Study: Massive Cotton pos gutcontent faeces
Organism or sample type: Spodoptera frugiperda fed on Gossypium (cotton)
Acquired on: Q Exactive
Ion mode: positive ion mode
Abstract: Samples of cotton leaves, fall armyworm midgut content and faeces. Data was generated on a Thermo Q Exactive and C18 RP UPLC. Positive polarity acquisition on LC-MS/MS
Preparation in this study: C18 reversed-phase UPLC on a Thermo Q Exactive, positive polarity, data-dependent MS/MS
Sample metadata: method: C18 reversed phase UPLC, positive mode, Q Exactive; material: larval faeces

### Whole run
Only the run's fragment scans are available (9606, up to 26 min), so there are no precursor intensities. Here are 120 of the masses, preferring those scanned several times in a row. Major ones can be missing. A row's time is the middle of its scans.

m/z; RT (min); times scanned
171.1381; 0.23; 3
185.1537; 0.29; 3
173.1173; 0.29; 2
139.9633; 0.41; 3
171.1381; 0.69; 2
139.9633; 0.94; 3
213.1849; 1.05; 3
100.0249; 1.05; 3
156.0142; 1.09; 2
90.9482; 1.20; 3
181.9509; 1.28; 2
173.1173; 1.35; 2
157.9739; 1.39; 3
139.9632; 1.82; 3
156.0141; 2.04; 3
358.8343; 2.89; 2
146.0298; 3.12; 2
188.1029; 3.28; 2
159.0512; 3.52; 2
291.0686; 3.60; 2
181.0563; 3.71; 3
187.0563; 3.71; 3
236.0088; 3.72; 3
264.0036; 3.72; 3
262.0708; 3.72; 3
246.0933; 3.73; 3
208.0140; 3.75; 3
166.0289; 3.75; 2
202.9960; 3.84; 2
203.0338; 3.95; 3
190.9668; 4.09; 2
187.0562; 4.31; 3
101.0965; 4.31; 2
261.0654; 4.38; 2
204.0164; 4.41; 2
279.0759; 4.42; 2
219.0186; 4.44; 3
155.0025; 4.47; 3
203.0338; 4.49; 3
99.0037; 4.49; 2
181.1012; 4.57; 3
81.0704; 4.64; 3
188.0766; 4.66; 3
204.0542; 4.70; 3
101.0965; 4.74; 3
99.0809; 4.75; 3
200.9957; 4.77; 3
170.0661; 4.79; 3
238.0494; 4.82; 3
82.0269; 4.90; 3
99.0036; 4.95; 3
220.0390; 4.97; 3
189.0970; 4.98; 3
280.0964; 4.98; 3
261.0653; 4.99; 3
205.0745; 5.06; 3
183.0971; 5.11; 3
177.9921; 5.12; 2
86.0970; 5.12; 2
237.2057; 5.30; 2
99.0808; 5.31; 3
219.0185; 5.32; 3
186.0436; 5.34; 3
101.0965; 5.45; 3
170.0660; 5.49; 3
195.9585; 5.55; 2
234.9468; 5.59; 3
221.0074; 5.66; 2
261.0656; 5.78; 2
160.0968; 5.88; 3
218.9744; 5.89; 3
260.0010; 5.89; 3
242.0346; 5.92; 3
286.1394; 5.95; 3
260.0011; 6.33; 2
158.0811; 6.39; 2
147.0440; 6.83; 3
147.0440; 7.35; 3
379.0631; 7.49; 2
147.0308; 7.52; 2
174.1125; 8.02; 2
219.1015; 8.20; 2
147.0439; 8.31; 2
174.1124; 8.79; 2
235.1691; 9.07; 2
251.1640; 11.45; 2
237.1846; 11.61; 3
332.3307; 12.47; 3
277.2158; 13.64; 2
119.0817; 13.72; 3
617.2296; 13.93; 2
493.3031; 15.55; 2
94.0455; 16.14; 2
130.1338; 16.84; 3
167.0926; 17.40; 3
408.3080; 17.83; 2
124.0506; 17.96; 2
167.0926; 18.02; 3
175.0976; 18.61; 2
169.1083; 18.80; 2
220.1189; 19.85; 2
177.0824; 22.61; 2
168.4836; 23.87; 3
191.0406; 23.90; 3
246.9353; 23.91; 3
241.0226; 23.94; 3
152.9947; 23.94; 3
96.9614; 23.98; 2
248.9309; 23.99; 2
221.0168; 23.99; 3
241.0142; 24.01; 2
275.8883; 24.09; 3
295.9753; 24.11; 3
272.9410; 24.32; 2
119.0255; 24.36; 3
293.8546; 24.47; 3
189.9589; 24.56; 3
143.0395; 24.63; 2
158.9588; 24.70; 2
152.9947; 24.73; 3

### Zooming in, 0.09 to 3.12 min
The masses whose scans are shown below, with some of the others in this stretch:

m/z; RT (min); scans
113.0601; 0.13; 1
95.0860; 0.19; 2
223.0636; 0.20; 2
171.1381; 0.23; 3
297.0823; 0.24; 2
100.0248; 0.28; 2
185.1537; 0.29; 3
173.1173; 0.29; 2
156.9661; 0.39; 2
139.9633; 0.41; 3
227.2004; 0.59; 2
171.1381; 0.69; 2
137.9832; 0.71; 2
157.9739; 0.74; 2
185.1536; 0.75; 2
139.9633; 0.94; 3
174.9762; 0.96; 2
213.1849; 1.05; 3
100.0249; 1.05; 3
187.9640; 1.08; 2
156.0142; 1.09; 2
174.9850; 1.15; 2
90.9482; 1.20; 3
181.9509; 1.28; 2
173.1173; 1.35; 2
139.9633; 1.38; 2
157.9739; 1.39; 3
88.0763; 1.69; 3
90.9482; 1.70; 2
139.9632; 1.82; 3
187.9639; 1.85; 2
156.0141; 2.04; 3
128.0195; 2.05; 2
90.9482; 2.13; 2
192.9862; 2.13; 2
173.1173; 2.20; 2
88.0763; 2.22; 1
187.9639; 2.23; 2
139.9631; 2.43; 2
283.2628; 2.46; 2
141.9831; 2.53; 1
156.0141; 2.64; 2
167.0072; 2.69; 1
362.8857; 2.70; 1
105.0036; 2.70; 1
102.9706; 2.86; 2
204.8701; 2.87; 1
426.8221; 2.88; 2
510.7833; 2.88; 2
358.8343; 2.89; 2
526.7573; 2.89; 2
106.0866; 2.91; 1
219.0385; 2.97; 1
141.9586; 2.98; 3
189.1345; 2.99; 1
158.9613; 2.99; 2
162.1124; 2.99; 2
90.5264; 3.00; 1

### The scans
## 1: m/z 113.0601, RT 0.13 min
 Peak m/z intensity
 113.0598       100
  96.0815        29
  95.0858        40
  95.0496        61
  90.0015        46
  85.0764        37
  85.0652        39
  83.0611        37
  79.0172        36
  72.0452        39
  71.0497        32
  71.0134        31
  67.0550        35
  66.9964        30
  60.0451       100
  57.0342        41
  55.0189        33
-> Tentative composition C6H9O2+.

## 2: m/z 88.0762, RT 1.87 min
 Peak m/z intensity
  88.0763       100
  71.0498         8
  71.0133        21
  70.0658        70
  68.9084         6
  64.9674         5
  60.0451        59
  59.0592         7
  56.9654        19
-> Ion C4H10NO+, likely [M+H]+ of C4H9NO; structure open. Confidence 0.91.
Assigned peaks: 60.0451: C2H6NO+ (C2H4 lost) | 70.0658: C4H8N+ (H2O lost) | 71.0498: C4H7O+ (NH3 lost) | 88.0763: C4H10NO+ precursor
Ranked candidates for C4H9NO [M+H]+: 0.43 N-ethylacetamide, CCNC(C)=O | 0.06 3-methylazetidin-2-ol, CC1CNC1O | 0.06 1-methylazetidin-2-ol, CN1CCC1O | 0.04 2-methylazetidin-2-ol, CC1(O)CCN1 | 0.41 other

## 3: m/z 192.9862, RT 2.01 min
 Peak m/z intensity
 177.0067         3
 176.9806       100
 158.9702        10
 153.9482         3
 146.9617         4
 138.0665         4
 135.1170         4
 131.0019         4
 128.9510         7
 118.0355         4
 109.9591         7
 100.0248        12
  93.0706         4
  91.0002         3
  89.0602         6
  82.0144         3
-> Likely inorganic or metal-containing ion. Confidence 0.80.

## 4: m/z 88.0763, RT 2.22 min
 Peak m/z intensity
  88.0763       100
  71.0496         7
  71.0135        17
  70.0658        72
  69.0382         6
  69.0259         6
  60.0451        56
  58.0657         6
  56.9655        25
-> Ion C4H10NO+, likely [M+H]+ of C4H9NO; structure open. Confidence 0.91.
Assigned peaks: 58.0657: C3H8N+ (CH2O lost) | 60.0451: C2H6NO+ (C2H4 lost) | 70.0658: C4H8N+ (H2O lost) | 71.0496: C4H7O+ (NH3 lost) | 88.0763: C4H10NO+ precursor
Ranked candidates for C4H9NO [M+H]+: 0.43 N-ethylacetamide, CCNC(C)=O | 0.06 3-methylazetidin-2-ol, CC1CNC1O | 0.06 1-methylazetidin-2-ol, CN1CCC1O | 0.04 2-methylazetidin-2-ol, CC1(O)CCN1 | 0.41 other

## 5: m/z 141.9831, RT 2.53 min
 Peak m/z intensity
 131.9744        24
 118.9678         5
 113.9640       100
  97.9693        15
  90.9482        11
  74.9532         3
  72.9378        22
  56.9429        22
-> Likely inorganic or metal-containing ion. Confidence 0.80.

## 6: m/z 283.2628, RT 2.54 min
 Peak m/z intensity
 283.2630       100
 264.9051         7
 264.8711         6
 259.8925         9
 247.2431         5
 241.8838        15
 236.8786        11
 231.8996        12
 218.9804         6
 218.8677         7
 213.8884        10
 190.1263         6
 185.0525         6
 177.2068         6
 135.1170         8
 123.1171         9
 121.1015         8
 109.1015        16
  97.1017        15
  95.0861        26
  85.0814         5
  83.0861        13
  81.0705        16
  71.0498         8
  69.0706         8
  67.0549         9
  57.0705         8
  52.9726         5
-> Composition C18H35O2+; not identified further. Confidence 1.00.
Assigned peaks: 57.0705: C4H9+ | 67.0549: C5H7+ | 69.0706: C5H9+ | 71.0498: C4H7O+ | 81.0705: C6H9+ | 83.0861: C6H11+ | 95.0861: C7H11+ | 97.1017: C7H13+ | 109.1015: C8H13+ | 121.1015: C9H13+ | 123.1171: C9H15+ | 135.1170: C10H15+ | 247.2431: C18H31+ (2 H2O lost) | 283.2630: C18H35O2+ precursor

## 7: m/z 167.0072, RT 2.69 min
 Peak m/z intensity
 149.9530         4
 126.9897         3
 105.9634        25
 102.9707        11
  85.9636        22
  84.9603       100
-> Likely inorganic or metal-containing ion. Confidence 0.80.

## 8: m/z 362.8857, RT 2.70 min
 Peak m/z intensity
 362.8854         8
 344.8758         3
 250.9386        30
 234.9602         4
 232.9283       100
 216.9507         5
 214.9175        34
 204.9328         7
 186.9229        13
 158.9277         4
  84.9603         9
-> Likely inorganic or metal-containing ion. Confidence 0.80.

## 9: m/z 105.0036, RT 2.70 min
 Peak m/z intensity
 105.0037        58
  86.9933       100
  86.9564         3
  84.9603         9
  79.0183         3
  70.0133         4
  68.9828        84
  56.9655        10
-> Probably not a sample metabolite as such: magnesium adduct ion, MgCH5O4+. Confidence 0.92.

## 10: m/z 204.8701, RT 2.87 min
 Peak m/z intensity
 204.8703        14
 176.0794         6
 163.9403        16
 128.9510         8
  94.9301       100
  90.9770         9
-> Likely inorganic or metal-containing ion. Confidence 0.65.

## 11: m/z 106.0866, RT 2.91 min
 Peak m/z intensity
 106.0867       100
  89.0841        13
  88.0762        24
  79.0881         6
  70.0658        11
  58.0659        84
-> Likely Diethanolamine, OCCNCCO (C4H11NO2, [M+H]+). Confidence 0.78.
Assigned peaks: 58.0659: C3H8N+ (CH4O2 lost) | 70.0658: C4H8N+ (2 H2O lost) | 88.0762: C4H10NO+ (H2O lost) | 106.0867: C4H12NO2+ precursor
Ranked candidates for C4H11NO2 [M+H]+: 0.78 Diethanolamine, OCCNCCO | 0.22 other

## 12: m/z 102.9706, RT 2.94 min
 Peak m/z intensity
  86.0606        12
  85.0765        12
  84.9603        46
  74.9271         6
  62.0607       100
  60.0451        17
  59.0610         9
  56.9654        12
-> Likely inorganic or metal-containing ion. This scan alone may not settle the call. Confidence 0.78.

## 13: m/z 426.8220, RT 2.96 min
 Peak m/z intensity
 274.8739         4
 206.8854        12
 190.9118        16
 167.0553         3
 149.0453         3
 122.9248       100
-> Likely inorganic or metal-containing ion. Confidence 0.80.

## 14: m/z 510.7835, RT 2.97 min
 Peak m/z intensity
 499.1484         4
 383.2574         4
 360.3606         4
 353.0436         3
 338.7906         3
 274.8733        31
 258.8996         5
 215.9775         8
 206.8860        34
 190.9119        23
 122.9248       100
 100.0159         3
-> Likely inorganic or metal-containing ion. Confidence 0.80.

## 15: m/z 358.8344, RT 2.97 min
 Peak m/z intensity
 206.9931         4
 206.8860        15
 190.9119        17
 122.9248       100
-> Likely inorganic or metal-containing ion. Confidence 0.80.

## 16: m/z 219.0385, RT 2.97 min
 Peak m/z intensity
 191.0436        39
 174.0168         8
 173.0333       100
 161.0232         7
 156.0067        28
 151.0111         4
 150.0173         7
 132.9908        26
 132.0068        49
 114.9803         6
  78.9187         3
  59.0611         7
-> Neutral losses: CO to 191.0436, CH2O2 to 173.0333. Fragments with one fitting formula: 59.0611 C2H7N2+. Formula: undetermined. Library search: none.

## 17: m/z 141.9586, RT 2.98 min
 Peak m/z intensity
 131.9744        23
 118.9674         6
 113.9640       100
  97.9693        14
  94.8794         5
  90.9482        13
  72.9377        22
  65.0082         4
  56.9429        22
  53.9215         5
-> Likely inorganic or metal-containing ion. Confidence 0.80.

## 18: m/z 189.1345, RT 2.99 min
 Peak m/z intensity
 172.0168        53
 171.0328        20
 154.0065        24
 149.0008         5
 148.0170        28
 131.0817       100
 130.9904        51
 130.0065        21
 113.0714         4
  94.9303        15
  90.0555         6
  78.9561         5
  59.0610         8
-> Tentative composition C7H17N4O2+. Much of the strong signal is not assigned to this ion.

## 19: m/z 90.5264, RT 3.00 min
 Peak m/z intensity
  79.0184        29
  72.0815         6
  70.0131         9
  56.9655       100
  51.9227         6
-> Formula: undetermined. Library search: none.

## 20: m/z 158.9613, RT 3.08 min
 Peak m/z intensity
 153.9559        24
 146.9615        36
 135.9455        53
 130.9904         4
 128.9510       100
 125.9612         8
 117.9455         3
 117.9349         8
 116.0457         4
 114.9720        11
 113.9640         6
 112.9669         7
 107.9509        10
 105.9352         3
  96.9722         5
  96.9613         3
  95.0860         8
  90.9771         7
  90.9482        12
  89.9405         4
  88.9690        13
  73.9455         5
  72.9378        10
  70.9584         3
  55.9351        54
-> Likely salt cluster ion. Confidence 0.80.

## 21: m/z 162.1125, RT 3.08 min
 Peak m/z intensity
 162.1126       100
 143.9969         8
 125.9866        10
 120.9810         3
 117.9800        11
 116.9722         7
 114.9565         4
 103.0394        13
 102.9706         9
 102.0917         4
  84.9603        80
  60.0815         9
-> Composition C7H16NO3+; not identified further.

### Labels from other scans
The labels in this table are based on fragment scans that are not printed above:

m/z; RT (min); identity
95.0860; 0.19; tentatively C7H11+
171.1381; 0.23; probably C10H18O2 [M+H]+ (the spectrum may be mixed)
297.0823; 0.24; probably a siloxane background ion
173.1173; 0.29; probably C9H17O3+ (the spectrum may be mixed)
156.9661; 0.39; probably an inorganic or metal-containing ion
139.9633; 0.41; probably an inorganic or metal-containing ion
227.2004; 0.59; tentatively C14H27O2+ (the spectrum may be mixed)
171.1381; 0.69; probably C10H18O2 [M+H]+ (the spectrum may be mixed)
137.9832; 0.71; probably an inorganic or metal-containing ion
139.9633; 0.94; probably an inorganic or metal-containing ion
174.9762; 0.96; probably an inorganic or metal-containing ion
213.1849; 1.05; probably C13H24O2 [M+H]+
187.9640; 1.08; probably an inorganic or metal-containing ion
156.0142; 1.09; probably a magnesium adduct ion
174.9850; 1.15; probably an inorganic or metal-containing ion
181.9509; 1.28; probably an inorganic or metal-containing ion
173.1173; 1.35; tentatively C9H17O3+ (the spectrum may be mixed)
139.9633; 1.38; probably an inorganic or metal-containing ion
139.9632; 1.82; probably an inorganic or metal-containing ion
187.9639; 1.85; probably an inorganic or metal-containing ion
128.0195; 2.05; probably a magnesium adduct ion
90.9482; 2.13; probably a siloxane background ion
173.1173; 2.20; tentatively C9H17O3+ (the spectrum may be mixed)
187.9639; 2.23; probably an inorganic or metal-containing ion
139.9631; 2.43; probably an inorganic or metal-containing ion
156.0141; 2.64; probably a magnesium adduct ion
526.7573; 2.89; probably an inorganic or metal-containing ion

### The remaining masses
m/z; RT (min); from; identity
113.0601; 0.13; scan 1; tentatively C6H9O2+
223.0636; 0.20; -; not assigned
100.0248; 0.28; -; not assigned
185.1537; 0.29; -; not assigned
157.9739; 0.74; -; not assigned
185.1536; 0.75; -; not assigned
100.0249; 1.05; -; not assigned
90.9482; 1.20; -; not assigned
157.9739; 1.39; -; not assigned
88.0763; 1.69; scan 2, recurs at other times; probably C4H9NO [M+H]+ (perhaps background, or a peak's tail)
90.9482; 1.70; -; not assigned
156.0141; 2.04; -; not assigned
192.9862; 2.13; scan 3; probably an inorganic or metal-containing ion
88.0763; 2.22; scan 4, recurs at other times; probably C4H9NO [M+H]+ (perhaps background, or a peak's tail)
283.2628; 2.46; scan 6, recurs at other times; C18H35O2+ (perhaps background, or a peak's tail)
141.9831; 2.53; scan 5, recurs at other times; probably an inorganic or metal-containing ion (perhaps background, or a peak's tail)
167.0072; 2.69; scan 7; probably an inorganic or metal-containing ion
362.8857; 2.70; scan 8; probably an inorganic or metal-containing ion
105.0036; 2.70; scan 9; probably a magnesium adduct ion
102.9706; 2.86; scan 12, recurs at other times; probably an inorganic or metal-containing ion (perhaps background, or a peak's tail)
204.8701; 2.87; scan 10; probably an inorganic or metal-containing ion
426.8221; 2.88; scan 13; probably an inorganic or metal-containing ion
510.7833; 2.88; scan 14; probably an inorganic or metal-containing ion
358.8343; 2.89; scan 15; probably an inorganic or metal-containing ion
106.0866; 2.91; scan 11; likely Diethanolamine, C4H11NO2 [M+H]+, usually a lab contaminant
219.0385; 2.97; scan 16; not assigned
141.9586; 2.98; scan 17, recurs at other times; probably an inorganic or metal-containing ion (perhaps background, or a peak's tail)
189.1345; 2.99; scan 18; tentatively C7H17N4O2+ (the spectrum may be mixed)
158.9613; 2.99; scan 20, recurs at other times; probably a salt cluster ion (perhaps background, or a peak's tail)
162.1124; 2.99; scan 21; probably C7H16NO3+
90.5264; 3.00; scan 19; not assigned